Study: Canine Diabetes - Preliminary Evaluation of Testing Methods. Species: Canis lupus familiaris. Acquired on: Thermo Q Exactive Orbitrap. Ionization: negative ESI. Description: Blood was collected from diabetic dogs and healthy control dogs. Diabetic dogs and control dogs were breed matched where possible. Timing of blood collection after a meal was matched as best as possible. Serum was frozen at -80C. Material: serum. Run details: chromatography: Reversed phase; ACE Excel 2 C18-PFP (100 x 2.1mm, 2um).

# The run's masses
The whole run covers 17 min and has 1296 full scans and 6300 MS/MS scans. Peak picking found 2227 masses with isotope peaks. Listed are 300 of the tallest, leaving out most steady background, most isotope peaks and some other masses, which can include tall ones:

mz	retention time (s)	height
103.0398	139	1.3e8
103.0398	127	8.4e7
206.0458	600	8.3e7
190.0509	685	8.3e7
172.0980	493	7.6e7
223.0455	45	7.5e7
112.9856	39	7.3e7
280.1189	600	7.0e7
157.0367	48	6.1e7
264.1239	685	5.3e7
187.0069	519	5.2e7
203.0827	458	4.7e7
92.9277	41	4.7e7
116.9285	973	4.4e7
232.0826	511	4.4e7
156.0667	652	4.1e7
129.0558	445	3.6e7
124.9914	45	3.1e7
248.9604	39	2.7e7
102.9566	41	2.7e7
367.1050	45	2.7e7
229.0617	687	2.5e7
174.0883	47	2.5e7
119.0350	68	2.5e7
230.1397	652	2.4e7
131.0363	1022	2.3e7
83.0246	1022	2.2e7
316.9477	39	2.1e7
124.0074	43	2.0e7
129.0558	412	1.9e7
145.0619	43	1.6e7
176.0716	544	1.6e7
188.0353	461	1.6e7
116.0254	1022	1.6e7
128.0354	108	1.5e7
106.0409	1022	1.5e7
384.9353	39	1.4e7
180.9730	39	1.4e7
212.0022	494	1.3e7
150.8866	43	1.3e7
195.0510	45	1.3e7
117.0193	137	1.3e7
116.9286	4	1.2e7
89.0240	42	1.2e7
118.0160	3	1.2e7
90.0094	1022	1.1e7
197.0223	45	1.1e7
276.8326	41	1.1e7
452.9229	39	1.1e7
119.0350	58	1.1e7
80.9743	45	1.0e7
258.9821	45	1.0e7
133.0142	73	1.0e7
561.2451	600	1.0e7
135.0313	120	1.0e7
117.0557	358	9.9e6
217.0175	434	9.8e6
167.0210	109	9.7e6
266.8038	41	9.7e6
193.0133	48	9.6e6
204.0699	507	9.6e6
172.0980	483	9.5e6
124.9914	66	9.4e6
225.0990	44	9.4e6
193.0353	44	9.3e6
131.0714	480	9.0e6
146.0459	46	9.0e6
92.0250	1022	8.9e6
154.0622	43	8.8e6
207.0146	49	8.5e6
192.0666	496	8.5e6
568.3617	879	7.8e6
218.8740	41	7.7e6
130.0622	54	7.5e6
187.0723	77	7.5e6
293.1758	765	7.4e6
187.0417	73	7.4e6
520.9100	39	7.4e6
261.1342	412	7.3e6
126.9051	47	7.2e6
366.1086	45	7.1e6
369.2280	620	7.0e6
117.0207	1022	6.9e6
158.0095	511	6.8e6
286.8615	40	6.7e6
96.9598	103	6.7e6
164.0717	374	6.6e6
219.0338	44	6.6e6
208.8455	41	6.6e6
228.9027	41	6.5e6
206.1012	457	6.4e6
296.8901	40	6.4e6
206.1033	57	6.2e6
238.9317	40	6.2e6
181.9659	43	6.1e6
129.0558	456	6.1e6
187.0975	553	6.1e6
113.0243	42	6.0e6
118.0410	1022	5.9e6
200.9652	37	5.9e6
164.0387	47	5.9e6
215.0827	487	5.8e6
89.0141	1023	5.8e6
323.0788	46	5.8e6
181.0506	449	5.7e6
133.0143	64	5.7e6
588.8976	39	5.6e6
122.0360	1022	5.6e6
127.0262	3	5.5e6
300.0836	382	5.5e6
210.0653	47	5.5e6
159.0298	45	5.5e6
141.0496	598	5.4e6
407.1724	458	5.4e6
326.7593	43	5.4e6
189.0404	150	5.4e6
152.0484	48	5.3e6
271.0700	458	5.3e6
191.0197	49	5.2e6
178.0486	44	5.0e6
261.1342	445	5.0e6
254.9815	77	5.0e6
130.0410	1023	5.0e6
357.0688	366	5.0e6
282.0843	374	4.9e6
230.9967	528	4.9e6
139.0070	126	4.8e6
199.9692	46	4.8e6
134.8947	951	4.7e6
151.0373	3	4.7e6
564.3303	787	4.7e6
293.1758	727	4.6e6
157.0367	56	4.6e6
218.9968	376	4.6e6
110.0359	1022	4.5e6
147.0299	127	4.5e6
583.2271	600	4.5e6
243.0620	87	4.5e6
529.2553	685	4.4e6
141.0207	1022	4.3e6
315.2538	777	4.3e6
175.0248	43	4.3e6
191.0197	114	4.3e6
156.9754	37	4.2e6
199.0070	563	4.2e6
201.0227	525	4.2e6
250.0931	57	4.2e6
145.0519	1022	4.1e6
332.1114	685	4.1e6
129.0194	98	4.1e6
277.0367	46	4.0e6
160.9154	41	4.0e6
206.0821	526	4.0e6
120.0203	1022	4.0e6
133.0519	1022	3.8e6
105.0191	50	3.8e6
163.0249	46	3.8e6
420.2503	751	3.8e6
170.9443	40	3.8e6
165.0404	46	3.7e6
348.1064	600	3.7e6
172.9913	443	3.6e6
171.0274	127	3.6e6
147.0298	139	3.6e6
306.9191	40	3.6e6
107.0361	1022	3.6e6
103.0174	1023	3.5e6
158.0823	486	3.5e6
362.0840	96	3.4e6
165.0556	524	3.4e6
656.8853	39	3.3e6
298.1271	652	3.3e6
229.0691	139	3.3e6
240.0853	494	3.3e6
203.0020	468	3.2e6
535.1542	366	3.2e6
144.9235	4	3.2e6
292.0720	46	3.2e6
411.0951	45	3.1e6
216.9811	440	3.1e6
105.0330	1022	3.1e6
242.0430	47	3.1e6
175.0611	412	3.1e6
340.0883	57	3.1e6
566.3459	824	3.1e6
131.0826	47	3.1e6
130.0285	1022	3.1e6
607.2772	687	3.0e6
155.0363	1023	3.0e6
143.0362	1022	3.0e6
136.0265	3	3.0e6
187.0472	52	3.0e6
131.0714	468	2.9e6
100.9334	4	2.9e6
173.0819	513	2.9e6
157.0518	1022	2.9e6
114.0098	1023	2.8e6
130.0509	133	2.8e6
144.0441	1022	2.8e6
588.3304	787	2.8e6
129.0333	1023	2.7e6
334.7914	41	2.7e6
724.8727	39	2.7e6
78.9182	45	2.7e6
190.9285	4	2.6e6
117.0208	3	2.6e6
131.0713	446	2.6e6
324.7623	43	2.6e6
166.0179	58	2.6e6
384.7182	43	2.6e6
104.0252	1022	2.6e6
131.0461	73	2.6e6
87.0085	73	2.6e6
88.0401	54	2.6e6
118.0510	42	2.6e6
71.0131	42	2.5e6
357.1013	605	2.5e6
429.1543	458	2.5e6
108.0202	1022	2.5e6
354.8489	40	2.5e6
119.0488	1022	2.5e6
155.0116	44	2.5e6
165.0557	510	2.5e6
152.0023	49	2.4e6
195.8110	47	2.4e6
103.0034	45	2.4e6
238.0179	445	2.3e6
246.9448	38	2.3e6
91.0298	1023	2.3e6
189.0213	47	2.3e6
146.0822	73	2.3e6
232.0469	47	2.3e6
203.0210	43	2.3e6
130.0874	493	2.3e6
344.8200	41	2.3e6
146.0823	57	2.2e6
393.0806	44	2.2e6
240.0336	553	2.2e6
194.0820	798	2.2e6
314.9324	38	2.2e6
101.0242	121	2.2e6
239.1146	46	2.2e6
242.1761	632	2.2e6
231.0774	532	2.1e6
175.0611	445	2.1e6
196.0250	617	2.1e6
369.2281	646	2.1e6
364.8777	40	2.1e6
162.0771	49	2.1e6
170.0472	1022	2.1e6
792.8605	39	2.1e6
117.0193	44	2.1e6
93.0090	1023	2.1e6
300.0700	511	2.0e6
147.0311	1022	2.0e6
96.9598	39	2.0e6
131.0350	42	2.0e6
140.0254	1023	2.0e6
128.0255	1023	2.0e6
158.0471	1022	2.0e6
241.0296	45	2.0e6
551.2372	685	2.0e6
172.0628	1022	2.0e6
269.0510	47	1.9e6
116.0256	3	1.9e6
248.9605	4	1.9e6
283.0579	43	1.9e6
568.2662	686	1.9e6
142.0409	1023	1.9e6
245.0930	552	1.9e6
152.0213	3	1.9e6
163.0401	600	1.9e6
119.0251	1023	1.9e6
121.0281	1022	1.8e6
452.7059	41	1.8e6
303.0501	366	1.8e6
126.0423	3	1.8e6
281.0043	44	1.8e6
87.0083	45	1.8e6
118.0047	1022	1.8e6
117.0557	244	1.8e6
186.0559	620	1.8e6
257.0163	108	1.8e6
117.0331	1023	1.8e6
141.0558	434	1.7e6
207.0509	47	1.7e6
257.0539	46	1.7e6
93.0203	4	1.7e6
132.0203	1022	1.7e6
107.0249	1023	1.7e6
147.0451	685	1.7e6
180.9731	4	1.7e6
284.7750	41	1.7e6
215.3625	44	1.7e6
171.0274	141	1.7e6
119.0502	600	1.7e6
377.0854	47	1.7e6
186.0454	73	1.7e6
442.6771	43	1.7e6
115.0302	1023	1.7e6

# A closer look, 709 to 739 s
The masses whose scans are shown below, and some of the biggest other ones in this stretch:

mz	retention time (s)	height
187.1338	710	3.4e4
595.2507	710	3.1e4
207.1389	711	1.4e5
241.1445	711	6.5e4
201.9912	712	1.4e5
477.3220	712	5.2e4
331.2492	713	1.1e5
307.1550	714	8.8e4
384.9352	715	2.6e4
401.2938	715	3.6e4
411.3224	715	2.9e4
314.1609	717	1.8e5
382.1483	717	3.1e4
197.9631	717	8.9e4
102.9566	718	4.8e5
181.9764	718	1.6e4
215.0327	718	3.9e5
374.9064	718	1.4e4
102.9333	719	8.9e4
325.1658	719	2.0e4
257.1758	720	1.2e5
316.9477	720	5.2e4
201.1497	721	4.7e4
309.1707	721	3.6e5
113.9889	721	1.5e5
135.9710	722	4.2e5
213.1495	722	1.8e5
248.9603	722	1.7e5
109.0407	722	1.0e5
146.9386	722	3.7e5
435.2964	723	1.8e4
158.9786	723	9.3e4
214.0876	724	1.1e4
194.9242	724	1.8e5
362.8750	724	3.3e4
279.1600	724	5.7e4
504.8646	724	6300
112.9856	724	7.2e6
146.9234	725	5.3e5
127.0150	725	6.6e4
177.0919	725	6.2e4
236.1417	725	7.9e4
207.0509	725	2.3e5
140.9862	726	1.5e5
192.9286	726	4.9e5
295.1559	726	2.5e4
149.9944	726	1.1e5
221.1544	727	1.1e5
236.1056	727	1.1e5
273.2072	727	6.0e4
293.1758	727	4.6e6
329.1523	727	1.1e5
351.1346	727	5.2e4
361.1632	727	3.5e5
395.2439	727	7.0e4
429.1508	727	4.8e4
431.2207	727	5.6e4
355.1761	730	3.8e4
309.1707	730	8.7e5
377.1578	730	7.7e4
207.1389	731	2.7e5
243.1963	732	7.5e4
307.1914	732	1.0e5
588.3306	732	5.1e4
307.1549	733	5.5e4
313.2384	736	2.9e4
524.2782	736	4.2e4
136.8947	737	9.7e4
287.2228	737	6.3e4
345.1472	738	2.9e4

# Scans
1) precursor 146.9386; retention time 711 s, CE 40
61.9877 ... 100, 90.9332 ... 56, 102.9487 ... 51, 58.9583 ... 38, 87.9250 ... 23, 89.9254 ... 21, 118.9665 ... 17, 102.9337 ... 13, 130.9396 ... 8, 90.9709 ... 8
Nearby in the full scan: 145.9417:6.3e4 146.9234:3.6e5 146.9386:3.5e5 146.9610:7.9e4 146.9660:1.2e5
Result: Reads as inorganic or metal-containing ion. Estimated probability 0.80. The spectrum may be mixed.

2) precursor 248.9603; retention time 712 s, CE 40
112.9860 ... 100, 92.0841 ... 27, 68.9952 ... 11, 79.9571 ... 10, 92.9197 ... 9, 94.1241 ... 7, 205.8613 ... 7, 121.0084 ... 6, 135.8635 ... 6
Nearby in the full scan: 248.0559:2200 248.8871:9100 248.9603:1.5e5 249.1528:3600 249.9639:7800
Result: Reads as inorganic or metal-containing ion. A better scan would help confirm this. Estimated probability 0.78.

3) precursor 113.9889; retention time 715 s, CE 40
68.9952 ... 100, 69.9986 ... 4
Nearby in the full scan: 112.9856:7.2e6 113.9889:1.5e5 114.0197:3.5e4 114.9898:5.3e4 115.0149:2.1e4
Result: Likely Trifluoroacetic acid, O=C(O)C(F)(F)F (C2HF3O2, [M-H]-). What was isolated is the M+1 isotope of that ion. Estimated probability 0.77.

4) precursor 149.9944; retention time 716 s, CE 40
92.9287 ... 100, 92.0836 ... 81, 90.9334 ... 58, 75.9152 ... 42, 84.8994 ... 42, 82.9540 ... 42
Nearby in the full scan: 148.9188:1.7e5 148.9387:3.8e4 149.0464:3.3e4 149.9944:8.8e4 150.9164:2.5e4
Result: Reads as inorganic or metal-containing ion. Estimated probability 0.80.

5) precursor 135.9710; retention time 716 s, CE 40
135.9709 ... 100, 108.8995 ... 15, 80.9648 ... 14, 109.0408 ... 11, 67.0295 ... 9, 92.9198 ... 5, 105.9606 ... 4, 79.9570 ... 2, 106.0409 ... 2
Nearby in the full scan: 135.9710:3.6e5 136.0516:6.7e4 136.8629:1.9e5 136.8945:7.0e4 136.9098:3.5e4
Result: Losses from the precursor: CH2O to 105.9606. Assigned ions: 105.9606 CNO3S-, 80.9648 HO3S-. C2H2NO4S-; most likely C2H3NO4S as [M-H]-. No structure assigned.

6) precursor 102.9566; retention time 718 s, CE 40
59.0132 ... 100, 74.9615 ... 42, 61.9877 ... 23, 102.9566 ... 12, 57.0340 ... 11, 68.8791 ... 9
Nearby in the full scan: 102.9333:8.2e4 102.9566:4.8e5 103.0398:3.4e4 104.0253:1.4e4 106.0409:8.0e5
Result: Reads as inorganic or metal-containing ion. A better scan would help confirm this. Estimated probability 0.78.

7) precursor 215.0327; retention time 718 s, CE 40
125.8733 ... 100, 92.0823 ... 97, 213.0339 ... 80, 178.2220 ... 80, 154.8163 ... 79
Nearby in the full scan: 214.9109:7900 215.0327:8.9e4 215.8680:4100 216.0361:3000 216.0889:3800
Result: Best ion formula, uncertain: C5H12O7P-. Much of the strong signal is not assigned to this ion.

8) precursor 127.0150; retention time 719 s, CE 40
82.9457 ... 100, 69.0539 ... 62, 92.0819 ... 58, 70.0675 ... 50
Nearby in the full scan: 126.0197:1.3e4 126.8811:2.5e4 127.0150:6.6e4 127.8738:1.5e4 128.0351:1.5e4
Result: Best ion formula, uncertain: C4H3N2O3-. Much of the strong signal is not assigned to this ion.

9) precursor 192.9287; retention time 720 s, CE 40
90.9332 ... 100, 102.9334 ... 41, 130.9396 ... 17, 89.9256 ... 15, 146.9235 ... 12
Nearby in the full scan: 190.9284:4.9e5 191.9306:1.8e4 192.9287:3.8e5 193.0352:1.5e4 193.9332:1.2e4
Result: Reads as inorganic or metal-containing ion. Estimated probability 0.80.

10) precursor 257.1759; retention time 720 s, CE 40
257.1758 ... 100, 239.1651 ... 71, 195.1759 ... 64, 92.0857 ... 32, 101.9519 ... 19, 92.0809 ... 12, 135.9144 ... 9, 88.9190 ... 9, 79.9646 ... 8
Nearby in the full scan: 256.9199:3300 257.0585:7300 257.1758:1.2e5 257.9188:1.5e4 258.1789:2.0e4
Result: Losses from the precursor: H2O to 239.1651. Assigned product ions: 239.1651 C14H23O3-, 195.1759 C13H23O-. C14H25O4-; most likely C14H26O4 as [M-H]-. No structure assigned. Estimated probability 0.98.

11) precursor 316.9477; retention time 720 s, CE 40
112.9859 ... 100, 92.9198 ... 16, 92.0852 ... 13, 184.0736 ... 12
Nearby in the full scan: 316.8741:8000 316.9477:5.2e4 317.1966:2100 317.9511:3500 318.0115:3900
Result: Reads as inorganic or metal-containing ion. Estimated probability 0.65.

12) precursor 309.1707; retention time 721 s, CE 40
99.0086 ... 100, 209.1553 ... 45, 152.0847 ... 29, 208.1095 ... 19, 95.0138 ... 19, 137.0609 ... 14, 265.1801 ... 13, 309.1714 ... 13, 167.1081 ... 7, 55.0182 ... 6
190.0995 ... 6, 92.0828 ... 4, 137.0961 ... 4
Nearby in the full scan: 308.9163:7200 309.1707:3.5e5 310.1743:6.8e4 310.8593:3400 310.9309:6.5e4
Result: Peaks explained: 209.1553 C13H21O2-, 99.0086 C4H3O3-. Ion formula C17H25O5-; adduct and structure open. Estimated probability 1.00.

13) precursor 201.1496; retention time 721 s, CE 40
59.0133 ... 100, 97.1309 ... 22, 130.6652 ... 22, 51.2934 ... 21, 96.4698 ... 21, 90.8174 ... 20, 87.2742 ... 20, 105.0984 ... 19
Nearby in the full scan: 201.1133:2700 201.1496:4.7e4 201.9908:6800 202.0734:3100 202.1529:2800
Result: C11H21O3-; most likely C11H22O3 as [M-H]-. No structure assigned. Much of the strong signal is not assigned to this ion.

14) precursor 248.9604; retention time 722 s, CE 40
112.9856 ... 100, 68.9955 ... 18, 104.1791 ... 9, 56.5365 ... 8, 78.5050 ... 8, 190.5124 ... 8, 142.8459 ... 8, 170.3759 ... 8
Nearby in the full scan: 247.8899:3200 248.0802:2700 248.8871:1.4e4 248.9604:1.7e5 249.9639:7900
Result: Reads as inorganic or metal-containing ion. A better scan would help confirm this. Estimated probability 0.78.

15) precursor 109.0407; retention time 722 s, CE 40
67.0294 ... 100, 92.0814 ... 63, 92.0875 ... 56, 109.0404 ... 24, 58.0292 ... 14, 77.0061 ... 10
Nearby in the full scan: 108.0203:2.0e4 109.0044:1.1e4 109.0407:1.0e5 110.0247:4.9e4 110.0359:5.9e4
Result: Losses from the precursor: C2H2O to 67.0294. C5H5N2O-; most likely C5H6N2O as [M-H]-. No structure assigned.

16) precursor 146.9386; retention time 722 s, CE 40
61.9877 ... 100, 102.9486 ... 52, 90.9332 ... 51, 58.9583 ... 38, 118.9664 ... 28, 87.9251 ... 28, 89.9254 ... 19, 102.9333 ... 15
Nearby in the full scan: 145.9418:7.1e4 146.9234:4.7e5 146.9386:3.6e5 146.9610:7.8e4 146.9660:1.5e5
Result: Reads as inorganic or metal-containing ion. Estimated probability 0.80. The spectrum may be mixed.

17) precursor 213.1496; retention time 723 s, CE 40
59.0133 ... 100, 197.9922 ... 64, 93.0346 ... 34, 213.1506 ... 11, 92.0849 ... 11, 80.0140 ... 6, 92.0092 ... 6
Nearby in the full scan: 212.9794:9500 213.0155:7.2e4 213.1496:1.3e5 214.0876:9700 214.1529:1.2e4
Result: Ion formula C12H21O3-; adduct and structure open. Estimated probability 0.97.

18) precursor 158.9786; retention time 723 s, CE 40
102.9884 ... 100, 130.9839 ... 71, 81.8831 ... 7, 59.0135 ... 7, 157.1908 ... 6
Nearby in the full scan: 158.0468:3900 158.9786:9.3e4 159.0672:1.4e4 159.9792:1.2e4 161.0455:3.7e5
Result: Probably not a sample metabolite as such: magnesium adduct ion, MgC3H3O6-. A better scan would help confirm this. Estimated probability 0.84.

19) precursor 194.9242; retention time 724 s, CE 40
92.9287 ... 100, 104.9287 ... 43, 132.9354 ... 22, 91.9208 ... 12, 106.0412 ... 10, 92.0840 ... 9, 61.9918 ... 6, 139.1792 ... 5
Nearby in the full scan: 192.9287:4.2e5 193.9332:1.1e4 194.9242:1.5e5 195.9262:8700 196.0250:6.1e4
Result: Reads as inorganic or metal-containing ion. Estimated probability 0.80.

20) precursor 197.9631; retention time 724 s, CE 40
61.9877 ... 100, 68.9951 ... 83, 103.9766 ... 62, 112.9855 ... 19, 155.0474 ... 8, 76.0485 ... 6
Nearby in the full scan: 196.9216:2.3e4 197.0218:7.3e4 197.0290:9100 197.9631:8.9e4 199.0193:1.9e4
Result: Probably not a sample metabolite as such: salt cluster ion, C2NO5F3Na-. Estimated probability 0.97.

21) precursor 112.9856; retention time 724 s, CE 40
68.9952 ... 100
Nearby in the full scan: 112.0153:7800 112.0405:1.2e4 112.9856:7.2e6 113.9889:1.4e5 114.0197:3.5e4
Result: Losses from the precursor: CO2 to 68.9952. Likely Trifluoroacetic acid, O=C(O)C(F)(F)F (C2HF3O2, [M-H]-). Estimated probability 0.81. Likely class: Carboxylic acids and derivatives.
Chance of each structure for C2HF3O2 [M-H]-: 0.81 Trifluoroacetic acid, O=C(O)C(F)(F)F; 0.19 something else

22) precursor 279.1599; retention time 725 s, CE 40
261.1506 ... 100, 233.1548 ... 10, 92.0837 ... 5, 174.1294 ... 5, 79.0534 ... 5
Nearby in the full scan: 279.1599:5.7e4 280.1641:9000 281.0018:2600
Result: Peaks explained: 261.1506 C16H21O3-, 233.1548 C15H21O2-. Ion formula C16H23O4-; adduct and structure open. Estimated probability 1.00.

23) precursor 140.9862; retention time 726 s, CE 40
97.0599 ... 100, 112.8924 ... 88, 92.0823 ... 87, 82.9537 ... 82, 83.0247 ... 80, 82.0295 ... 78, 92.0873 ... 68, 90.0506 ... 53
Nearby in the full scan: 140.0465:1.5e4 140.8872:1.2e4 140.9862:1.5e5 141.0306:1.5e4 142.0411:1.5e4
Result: Reads as inorganic or metal-containing ion. A better scan would help confirm this. Estimated probability 0.78.

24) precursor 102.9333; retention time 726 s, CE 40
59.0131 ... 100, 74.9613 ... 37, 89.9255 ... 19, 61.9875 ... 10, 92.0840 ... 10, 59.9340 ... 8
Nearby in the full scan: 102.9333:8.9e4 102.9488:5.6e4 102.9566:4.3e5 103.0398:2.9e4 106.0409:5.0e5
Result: Reads as inorganic or metal-containing ion. Estimated probability 0.80. The spectrum may be mixed.

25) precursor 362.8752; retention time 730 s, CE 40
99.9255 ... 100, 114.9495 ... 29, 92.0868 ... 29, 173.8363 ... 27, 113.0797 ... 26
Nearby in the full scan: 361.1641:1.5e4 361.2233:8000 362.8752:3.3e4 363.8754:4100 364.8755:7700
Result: Reads as inorganic or metal-containing ion. Estimated probability 0.65.

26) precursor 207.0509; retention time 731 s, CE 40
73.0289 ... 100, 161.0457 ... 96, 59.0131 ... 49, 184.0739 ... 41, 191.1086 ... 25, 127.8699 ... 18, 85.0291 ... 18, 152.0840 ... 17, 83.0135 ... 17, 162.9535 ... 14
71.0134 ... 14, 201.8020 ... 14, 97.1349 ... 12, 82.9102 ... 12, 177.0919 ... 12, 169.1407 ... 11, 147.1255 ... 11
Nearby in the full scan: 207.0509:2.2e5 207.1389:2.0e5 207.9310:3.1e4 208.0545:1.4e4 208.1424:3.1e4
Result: Losses from the precursor: CH2O2 to 161.0457. Ion formula C7H11O7-; adduct and structure open. A better scan would help confirm this. Estimated probability 0.98.

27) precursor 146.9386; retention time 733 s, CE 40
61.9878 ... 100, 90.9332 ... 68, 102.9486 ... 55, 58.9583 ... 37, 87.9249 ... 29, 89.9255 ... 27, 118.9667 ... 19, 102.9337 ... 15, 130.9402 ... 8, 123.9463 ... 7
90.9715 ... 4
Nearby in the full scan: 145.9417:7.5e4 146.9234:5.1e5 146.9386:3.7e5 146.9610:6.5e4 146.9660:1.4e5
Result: Reads as inorganic or metal-containing ion. Estimated probability 0.80. The spectrum may be mixed.

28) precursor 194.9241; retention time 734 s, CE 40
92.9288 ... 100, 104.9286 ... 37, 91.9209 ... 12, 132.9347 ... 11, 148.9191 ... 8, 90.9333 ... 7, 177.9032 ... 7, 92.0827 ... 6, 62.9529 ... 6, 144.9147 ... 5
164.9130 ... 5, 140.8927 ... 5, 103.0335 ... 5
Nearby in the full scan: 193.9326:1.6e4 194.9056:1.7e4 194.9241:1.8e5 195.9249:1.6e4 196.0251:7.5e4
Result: Reads as inorganic or metal-containing ion. Estimated probability 0.80.

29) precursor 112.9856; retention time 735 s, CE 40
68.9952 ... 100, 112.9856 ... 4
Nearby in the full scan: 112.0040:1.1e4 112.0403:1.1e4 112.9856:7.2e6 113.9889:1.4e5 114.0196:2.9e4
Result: Losses from the precursor: CO2 to 68.9952. Likely Trifluoroacetic acid, O=C(O)C(F)(F)F (C2HF3O2, [M-H]-). Estimated probability 0.81. Likely class: Carboxylic acids and derivatives.
Chance of each structure for C2HF3O2 [M-H]-: 0.81 Trifluoroacetic acid, O=C(O)C(F)(F)F; 0.19 something else

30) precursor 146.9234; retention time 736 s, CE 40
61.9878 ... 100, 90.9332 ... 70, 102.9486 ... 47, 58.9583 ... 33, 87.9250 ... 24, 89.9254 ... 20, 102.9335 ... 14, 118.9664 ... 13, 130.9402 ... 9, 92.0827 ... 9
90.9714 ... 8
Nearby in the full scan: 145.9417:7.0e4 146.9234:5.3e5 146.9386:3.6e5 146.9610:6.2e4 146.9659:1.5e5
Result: Reads as inorganic or metal-containing ion. Estimated probability 0.80. The spectrum may be mixed.

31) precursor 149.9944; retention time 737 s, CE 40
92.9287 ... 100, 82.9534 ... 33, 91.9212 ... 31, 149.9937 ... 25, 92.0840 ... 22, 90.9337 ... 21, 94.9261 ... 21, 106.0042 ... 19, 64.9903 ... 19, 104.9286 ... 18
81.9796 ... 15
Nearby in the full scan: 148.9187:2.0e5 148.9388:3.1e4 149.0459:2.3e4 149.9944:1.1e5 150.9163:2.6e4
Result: Reads as inorganic or metal-containing ion. A better scan would help confirm this. Estimated probability 0.78.

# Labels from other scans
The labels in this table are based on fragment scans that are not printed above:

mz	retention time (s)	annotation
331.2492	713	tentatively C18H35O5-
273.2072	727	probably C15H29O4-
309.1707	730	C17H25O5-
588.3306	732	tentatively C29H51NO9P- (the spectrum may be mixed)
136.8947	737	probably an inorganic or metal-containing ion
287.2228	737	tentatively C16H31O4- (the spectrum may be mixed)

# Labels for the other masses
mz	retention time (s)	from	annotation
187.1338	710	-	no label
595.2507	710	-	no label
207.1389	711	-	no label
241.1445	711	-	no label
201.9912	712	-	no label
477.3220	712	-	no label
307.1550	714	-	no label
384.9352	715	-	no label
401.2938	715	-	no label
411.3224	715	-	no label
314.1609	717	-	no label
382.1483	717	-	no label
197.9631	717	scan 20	probably a salt cluster ion
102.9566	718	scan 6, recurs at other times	probably an inorganic or metal-containing ion (perhaps background, or a peak's tail)
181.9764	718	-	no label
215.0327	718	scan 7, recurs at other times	tentatively C5H12O7P- (the spectrum may be mixed) (perhaps background, or a peak's tail)
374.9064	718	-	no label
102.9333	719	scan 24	probably an inorganic or metal-containing ion
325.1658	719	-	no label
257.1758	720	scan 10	probably C14H26O4 [M-H]-
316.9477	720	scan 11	probably an inorganic or metal-containing ion
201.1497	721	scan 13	probably C11H22O3 [M-H]- (the spectrum may be mixed)
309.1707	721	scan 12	C17H25O5-
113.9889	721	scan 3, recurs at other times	perhaps an isotope peak of C2F3O2- (perhaps background, or a peak's tail)
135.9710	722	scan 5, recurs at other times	probably C2H3NO4S [M-H]- (perhaps background, or a peak's tail)
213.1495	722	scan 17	C12H21O3-
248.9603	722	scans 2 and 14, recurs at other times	probably an inorganic or metal-containing ion (perhaps background, or a peak's tail)
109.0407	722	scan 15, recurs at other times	probably C5H6N2O [M-H]- (perhaps background, or a peak's tail)
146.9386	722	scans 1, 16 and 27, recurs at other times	probably an inorganic or metal-containing ion (perhaps background, or a peak's tail)
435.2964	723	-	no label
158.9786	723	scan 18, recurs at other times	probably a magnesium adduct ion (perhaps background, or a peak's tail)
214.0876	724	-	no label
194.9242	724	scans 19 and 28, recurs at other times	probably an inorganic or metal-containing ion (perhaps background, or a peak's tail)
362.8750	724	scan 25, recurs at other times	probably an inorganic or metal-containing ion (perhaps background, or a peak's tail)
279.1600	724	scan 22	C16H23O4-
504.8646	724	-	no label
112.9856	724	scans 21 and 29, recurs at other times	likely Trifluoroacetic acid, C2HF3O2 [M-H]-, usually a lab contaminant (perhaps background, or a peak's tail)
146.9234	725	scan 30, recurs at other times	probably an inorganic or metal-containing ion (perhaps background, or a peak's tail)
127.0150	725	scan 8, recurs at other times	tentatively C4H3N2O3- (the spectrum may be mixed) (perhaps background, or a peak's tail)
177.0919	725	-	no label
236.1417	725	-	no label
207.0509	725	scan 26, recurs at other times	probably C7H11O7- (perhaps background, or a peak's tail)
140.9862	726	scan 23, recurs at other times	probably an inorganic or metal-containing ion (perhaps background, or a peak's tail)
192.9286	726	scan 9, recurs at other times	probably an inorganic or metal-containing ion (perhaps background, or a peak's tail)
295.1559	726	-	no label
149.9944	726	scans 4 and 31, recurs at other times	probably an inorganic or metal-containing ion (perhaps background, or a peak's tail)
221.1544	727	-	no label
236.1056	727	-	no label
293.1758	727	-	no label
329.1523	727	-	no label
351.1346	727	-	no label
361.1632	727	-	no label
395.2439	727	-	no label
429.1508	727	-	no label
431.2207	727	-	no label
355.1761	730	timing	probably [M+HCOO]- of the molecule that gives 309.1707 (C17H26O5)
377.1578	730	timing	probably [M-H+HCOONa]- of the molecule that gives 309.1707 (C17H26O5)
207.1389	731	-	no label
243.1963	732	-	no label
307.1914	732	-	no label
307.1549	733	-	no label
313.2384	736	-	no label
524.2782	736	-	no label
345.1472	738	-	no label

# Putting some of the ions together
- At 730 s, 3 masses probably come from one molecule, C17H26O5: 309.1707 [M-H]-, 355.1761 [M+HCOO]- and 377.1578 [M-H+HCOONa]-.